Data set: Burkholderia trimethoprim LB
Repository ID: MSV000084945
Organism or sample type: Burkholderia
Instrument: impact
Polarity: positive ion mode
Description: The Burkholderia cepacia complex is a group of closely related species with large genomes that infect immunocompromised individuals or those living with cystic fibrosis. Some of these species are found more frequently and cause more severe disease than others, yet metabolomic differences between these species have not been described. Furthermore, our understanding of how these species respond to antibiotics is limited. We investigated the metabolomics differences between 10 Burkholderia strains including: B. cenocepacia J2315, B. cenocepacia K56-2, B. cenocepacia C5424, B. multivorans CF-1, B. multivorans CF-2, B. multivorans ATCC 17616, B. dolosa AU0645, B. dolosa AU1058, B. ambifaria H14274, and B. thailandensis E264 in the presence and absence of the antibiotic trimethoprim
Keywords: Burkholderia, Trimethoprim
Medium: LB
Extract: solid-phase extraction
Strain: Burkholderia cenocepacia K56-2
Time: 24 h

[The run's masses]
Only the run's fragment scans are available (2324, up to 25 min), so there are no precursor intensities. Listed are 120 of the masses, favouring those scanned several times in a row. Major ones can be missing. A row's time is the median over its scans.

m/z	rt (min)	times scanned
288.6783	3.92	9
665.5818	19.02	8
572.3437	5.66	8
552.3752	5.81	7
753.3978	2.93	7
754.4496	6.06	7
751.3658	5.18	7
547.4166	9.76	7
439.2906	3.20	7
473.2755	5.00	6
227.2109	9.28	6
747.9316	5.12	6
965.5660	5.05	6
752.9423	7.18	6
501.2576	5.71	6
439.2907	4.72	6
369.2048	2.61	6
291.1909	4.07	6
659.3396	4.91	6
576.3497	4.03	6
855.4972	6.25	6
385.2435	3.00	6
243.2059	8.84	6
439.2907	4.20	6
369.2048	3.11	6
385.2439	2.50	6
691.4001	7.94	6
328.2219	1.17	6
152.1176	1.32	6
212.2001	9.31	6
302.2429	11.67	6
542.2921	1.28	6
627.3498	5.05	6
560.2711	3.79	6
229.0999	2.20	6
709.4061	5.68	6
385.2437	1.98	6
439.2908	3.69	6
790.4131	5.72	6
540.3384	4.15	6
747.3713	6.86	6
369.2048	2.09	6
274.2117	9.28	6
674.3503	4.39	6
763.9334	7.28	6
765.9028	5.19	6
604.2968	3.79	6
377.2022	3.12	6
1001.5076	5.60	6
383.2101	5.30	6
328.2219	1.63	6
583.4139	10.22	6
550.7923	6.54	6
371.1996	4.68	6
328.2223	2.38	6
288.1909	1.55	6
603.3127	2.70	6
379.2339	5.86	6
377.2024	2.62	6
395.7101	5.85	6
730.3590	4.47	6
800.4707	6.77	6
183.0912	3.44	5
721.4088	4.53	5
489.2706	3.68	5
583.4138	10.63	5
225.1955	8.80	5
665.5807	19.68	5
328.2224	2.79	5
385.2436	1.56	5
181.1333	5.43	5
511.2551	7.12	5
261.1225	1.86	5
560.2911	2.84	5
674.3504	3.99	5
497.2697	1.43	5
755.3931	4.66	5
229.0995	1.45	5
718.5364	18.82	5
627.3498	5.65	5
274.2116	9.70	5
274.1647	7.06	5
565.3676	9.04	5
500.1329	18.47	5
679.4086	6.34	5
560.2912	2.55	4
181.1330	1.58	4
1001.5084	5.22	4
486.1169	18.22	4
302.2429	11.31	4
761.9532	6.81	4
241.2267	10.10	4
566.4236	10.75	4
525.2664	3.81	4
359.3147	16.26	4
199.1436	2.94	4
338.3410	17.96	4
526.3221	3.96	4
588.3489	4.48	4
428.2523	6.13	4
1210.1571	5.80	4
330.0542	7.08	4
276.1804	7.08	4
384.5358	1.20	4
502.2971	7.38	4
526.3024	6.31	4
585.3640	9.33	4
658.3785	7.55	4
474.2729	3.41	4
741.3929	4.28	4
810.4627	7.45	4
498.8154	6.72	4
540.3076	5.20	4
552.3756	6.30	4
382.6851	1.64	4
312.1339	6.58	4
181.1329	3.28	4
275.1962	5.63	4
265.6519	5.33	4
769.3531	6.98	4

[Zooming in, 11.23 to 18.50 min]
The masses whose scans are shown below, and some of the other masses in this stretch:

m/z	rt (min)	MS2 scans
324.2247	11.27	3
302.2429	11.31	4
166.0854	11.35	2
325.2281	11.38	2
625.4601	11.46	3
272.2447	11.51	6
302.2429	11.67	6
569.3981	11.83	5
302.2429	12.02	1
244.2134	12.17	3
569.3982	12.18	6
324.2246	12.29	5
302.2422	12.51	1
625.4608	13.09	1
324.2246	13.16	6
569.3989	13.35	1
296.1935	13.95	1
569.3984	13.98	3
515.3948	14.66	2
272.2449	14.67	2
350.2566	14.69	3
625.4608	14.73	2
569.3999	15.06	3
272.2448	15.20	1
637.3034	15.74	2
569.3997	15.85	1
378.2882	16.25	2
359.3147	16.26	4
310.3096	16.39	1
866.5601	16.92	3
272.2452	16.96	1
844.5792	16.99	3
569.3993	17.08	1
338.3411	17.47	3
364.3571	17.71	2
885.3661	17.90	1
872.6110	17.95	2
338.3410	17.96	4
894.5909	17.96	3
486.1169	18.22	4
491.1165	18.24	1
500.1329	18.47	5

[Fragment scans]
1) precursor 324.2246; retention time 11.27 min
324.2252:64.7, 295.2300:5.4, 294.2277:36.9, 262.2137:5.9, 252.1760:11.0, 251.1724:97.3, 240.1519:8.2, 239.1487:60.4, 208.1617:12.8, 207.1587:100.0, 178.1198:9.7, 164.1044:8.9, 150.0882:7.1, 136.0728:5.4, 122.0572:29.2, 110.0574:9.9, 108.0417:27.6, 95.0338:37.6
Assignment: C15H31N3NaO3+; most likely C15H31N3O3 as [M+Na]+. No structure assigned. Another ion of the same compound would help confirm this.
Annotated peaks: 108.0417 C4H7NNaO+ | 110.0574 C4H9NNaO+ | 122.0572 C5H9NNaO+ | 136.0728 C6H11NNaO+ | 150.0882 C7H13NNaO+ | 164.1044 C8H15NNaO+ | 178.1198 C9H17NNaO+ | 251.1724 C12H24N2NaO2+ (loss of C3H7NO) | 324.2252 C15H31N3NaO3+ (precursor)

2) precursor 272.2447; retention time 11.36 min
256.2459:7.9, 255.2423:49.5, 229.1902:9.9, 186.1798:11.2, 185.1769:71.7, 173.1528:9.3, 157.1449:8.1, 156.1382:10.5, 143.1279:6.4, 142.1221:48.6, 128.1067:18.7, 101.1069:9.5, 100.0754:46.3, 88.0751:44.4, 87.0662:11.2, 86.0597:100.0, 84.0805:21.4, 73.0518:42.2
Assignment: Small ions: 101.1069 C5H13N2+. No formula scored well. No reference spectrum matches.

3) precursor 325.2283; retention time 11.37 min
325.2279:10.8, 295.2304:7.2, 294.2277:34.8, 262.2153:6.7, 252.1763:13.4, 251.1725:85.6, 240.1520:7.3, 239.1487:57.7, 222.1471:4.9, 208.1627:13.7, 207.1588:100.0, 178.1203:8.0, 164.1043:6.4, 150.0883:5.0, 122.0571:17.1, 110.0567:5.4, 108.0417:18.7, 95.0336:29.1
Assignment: Tentative composition C21H34K+. Another ion of the same compound would help confirm this. Much of the strong signal is not assigned to this ion.

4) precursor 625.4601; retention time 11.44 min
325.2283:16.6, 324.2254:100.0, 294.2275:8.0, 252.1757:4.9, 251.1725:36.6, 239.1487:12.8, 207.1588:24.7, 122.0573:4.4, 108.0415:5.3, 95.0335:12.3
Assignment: Tentative composition C30H62N6NaO6+.
Annotated peaks: 108.0415 C4H7NNaO+ | 122.0573 C5H9NNaO+ | 207.1588 C10H23O4+ | 239.1487 C10H23O6+ | 251.1725 C12H24N2NaO2+ | 324.2254 C15H31N3NaO3+

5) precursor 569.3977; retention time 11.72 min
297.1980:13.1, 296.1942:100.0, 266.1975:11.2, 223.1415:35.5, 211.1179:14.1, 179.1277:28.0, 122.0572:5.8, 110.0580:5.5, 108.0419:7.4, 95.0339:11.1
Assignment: Tentative composition C26H54N6NaO6+.
Annotated peaks: 95.0339 C2H7O4+ | 108.0419 C4H7NNaO+ | 110.0580 C4H9NNaO+ | 122.0572 C5H9NNaO+ | 179.1277 C8H19O4+ | 223.1415 C10H20N2NaO2+ | 266.1975 C13H24N5O+ | 296.1942 C13H27N3NaO3+

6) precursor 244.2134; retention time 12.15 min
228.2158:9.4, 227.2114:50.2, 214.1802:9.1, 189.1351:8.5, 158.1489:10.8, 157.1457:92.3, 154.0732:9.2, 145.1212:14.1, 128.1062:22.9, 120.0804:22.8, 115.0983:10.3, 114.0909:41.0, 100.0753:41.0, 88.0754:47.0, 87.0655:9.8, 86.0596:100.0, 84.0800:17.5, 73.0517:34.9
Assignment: No formula scored well. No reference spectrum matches.

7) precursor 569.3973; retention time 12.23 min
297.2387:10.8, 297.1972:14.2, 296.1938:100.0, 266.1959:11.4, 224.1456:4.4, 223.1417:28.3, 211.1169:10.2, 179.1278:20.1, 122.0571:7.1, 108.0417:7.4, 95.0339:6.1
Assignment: Tentative composition C26H54N6NaO6+.
Annotated peaks: 95.0339 C2H7O4+ | 108.0417 C4H7NNaO+ | 122.0571 C5H9NNaO+ | 179.1278 C8H19O4+ | 223.1417 C10H20N2NaO2+ | 296.1938 C13H27N3NaO3+

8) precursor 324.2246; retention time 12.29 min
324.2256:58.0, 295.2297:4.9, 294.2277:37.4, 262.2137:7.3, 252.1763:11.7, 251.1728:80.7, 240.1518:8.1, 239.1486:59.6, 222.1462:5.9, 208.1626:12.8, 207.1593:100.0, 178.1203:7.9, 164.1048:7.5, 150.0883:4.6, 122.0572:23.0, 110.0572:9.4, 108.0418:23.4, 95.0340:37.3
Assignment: C15H31N3NaO3+; most likely C15H31N3O3 as [M+Na]+. No structure assigned. Another ion of the same compound would help confirm this.
Annotated peaks: 108.0418 C4H7NNaO+ | 110.0572 C4H9NNaO+ | 122.0572 C5H9NNaO+ | 150.0883 C7H13NNaO+ | 164.1048 C8H15NNaO+ | 178.1203 C9H17NNaO+ | 222.1462 C11H21NNaO2+ | 251.1728 C12H24N2NaO2+ (loss of C3H7NO) | 324.2256 C15H31N3NaO3+ (precursor)

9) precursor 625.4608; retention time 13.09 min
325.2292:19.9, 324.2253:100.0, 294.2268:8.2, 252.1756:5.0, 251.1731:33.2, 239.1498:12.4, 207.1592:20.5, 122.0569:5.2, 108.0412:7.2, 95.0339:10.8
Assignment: Tentative composition C30H62N6NaO6+.
Annotated peaks: 95.0339 C2H7O4+ | 122.0569 C5H9NNaO+ | 239.1498 C11H19N4O2+ | 251.1731 C12H24N2NaO2+ | 324.2253 C15H31N3NaO3+

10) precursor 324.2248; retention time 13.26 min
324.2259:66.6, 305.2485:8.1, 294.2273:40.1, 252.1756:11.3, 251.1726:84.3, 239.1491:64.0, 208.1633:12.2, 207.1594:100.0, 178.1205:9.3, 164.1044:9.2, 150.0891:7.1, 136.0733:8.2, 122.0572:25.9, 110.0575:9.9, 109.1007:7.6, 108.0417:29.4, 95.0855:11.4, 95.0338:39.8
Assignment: C15H31N3NaO3+; most likely C15H31N3O3 as [M+Na]+. No structure assigned. Another ion of the same compound would help confirm this.
Annotated peaks: 95.0855 C7H11+ | 108.0417 C4H7NNaO+ | 109.1007 C8H13+ | 110.0575 C4H9NNaO+ | 122.0572 C5H9NNaO+ | 136.0733 C6H11NNaO+ | 150.0891 C7H13NNaO+ | 164.1044 C8H15NNaO+ | 178.1205 C9H17NNaO+ | 251.1726 C12H24N2NaO2+ (loss of C3H7NO) | 324.2259 C15H31N3NaO3+ (precursor)

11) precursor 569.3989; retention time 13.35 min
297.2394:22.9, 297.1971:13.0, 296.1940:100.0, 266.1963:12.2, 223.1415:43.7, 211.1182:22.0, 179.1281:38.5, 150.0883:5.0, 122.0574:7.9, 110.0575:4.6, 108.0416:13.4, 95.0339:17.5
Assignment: Tentative composition C26H54N6NaO6+.
Annotated peaks: 95.0339 C2H7O4+ | 108.0416 C4H7NNaO+ | 110.0575 C4H9NNaO+ | 122.0574 C5H9NNaO+ | 150.0883 C7H13NNaO+ | 223.1415 C10H20N2NaO2+ | 296.1940 C13H27N3NaO3+

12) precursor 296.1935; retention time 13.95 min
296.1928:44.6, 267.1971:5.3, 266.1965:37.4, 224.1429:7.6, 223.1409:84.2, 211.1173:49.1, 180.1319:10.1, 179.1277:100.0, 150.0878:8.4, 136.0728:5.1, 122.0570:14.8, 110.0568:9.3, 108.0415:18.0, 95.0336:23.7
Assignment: Tentatively Fragin, CCCCCCCC(=O)NCC(C(C)C)[N+]([O-])=NO or a related isomer (C13H27N3O3, [M+Na]+). Another ion of the same compound would help confirm this.
Annotated peaks: 108.0415 C4H7NNaO+ | 122.0570 C5H9NNaO+ | 136.0728 C6H11NNaO+ | 223.1409 C10H20N2NaO2+ (loss of C3H7NO) | 296.1928 C13H27N3NaO3+ (precursor)

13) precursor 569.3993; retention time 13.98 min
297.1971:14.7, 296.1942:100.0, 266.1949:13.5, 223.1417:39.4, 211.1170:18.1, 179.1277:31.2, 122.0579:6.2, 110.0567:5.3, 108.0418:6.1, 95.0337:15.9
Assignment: Tentative composition C26H54N6NaO6+.
Annotated peaks: 95.0337 C2H7O4+ | 108.0418 C4H7NNaO+ | 122.0579 C5H9NNaO+ | 179.1277 C8H19O4+ | 223.1417 C10H20N2NaO2+ | 296.1942 C13H27N3NaO3+

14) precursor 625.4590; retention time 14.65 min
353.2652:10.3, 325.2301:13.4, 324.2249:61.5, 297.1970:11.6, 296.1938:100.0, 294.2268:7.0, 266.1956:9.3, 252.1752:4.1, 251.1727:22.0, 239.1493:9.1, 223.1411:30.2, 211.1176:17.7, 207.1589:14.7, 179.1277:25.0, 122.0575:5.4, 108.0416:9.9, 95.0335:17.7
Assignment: Tentative composition C30H62N6NaO6+. A better scan would help confirm this.
Annotated peaks: 108.0416 C4H7NNaO+ | 122.0575 C5H9NNaO+ | 179.1277 C8H19O4+ | 207.1589 C10H23O4+ | 223.1411 C10H20N2NaO2+ | 251.1727 C12H24N2NaO2+ | 296.1938 C13H27N3NaO3+

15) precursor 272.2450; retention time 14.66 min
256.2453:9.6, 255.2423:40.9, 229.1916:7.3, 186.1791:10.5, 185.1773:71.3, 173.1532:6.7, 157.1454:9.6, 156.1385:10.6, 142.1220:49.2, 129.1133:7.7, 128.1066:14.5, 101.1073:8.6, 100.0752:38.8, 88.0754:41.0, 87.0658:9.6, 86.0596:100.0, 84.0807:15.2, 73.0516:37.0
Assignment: Small ions: 129.1133 C5H13N4+, 101.1073 C5H13N2+. No formula scored well. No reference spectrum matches.

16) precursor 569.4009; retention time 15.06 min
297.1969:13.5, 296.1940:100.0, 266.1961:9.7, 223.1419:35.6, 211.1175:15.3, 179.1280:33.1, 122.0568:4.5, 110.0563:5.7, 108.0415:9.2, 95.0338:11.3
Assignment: Tentative composition C26H54N6NaO6+.
Annotated peaks: 95.0338 C2H7O4+ | 108.0415 C4H7NNaO+ | 211.1175 C8H19O6+ | 223.1419 C10H20N2NaO2+ | 296.1940 C13H27N3NaO3+

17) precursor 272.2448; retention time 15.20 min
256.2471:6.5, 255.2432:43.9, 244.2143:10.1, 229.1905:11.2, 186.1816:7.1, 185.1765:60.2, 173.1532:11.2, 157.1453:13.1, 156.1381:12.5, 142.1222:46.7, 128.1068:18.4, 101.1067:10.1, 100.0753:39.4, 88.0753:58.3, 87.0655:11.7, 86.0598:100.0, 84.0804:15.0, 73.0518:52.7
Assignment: Neutral losses: C2H4 to 244.2143. Small ions: 101.1067 C5H13N2+. No formula scored well. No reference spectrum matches.

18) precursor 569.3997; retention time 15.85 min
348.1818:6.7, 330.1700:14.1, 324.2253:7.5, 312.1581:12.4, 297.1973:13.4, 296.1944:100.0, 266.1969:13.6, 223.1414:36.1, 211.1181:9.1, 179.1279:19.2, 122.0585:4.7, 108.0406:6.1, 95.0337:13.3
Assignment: Tentative composition C26H54N6NaO6+.
Annotated peaks: 95.0337 C2H7O4+ | 223.1414 C10H20N2NaO2+ | 296.1944 C13H27N3NaO3+ | 312.1581 C19H22NO3+ | 324.2253 C15H31N3NaO3+

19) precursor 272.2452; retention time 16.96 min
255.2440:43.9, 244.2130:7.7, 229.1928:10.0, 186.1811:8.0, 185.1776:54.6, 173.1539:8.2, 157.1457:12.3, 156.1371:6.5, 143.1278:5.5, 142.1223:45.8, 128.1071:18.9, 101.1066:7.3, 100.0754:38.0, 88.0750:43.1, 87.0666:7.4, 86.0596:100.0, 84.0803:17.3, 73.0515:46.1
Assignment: Small ions: 101.1066 C5H13N2+. No formula scored well. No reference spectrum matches.

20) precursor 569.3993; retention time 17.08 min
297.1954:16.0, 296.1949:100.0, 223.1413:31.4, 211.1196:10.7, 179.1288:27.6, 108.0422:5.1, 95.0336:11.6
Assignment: Tentative composition C26H54N6NaO6+.
Annotated peaks: 108.0422 C4H7NNaO+ | 179.1288 C9H15N4+ | 223.1413 C10H20N2NaO2+

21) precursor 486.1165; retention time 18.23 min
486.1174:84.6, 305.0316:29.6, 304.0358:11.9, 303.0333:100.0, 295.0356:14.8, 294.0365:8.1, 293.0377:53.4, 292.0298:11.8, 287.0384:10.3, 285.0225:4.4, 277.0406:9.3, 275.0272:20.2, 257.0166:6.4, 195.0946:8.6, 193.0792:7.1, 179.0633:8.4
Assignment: Ranked ion formulas (unconfirmed): C19H24N3O10S+, score 0.21. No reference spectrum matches.

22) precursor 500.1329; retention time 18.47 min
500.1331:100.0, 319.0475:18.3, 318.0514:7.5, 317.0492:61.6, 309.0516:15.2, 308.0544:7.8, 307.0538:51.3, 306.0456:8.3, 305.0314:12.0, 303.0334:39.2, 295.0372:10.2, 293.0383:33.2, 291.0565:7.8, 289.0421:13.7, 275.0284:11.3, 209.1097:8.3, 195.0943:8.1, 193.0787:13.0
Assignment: Ranked ion formulas (unconfirmed): C20H26N3O10S+, score 0.11. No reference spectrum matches.

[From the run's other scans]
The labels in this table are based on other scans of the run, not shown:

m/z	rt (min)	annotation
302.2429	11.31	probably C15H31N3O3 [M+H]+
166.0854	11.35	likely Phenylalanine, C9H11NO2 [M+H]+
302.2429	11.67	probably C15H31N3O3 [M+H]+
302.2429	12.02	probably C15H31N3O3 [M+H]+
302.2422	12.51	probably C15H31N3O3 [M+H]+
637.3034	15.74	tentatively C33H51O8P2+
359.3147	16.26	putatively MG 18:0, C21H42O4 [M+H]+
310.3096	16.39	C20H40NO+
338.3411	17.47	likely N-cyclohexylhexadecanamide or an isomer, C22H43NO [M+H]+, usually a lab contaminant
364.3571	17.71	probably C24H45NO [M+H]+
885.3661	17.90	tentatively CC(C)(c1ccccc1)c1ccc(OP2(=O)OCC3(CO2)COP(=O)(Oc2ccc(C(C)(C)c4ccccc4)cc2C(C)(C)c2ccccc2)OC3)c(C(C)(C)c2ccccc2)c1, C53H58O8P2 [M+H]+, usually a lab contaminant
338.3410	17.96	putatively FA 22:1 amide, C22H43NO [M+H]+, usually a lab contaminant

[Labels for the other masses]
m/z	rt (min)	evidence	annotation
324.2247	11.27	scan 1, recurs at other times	probably C15H31N3O3 [M+Na]+ (perhaps background, or a peak's tail)
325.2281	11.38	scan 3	tentatively C21H34K+ (the spectrum may be mixed)
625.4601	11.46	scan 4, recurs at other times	tentatively C30H62N6NaO6+ (perhaps background, or a peak's tail)
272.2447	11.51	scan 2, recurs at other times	not assigned (perhaps background, or a peak's tail)
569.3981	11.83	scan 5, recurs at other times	tentatively C26H54N6NaO6+ (perhaps background, or a peak's tail)
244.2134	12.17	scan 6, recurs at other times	not assigned (perhaps background, or a peak's tail)
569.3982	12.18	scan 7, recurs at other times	tentatively C26H54N6NaO6+ (perhaps background, or a peak's tail)
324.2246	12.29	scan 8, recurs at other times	probably C15H31N3O3 [M+Na]+ (perhaps background, or a peak's tail)
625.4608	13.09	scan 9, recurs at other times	tentatively C30H62N6NaO6+ (perhaps background, or a peak's tail)
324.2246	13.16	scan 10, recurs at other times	probably C15H31N3O3 [M+Na]+ (perhaps background, or a peak's tail)
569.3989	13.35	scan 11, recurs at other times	tentatively C26H54N6NaO6+ (perhaps background, or a peak's tail)
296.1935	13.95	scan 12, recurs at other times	tentatively Fragin or an isomer, C13H27N3O3 [M+Na]+ (perhaps background, or a peak's tail)
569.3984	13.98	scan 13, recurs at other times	tentatively C26H54N6NaO6+ (perhaps background, or a peak's tail)
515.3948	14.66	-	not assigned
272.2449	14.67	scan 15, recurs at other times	not assigned (perhaps background, or a peak's tail)
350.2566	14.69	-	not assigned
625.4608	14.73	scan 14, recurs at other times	tentatively C30H62N6NaO6+ (perhaps background, or a peak's tail)
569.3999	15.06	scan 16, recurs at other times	tentatively C26H54N6NaO6+ (perhaps background, or a peak's tail)
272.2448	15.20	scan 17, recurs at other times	not assigned (perhaps background, or a peak's tail)
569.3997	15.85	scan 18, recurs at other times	tentatively C26H54N6NaO6+ (perhaps background, or a peak's tail)
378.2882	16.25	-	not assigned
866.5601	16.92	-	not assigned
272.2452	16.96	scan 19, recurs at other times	not assigned (perhaps background, or a peak's tail)
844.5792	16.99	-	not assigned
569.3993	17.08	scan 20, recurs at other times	tentatively C26H54N6NaO6+ (perhaps background, or a peak's tail)
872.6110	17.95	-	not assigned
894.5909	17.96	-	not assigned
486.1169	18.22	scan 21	not assigned
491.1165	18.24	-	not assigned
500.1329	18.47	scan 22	not assigned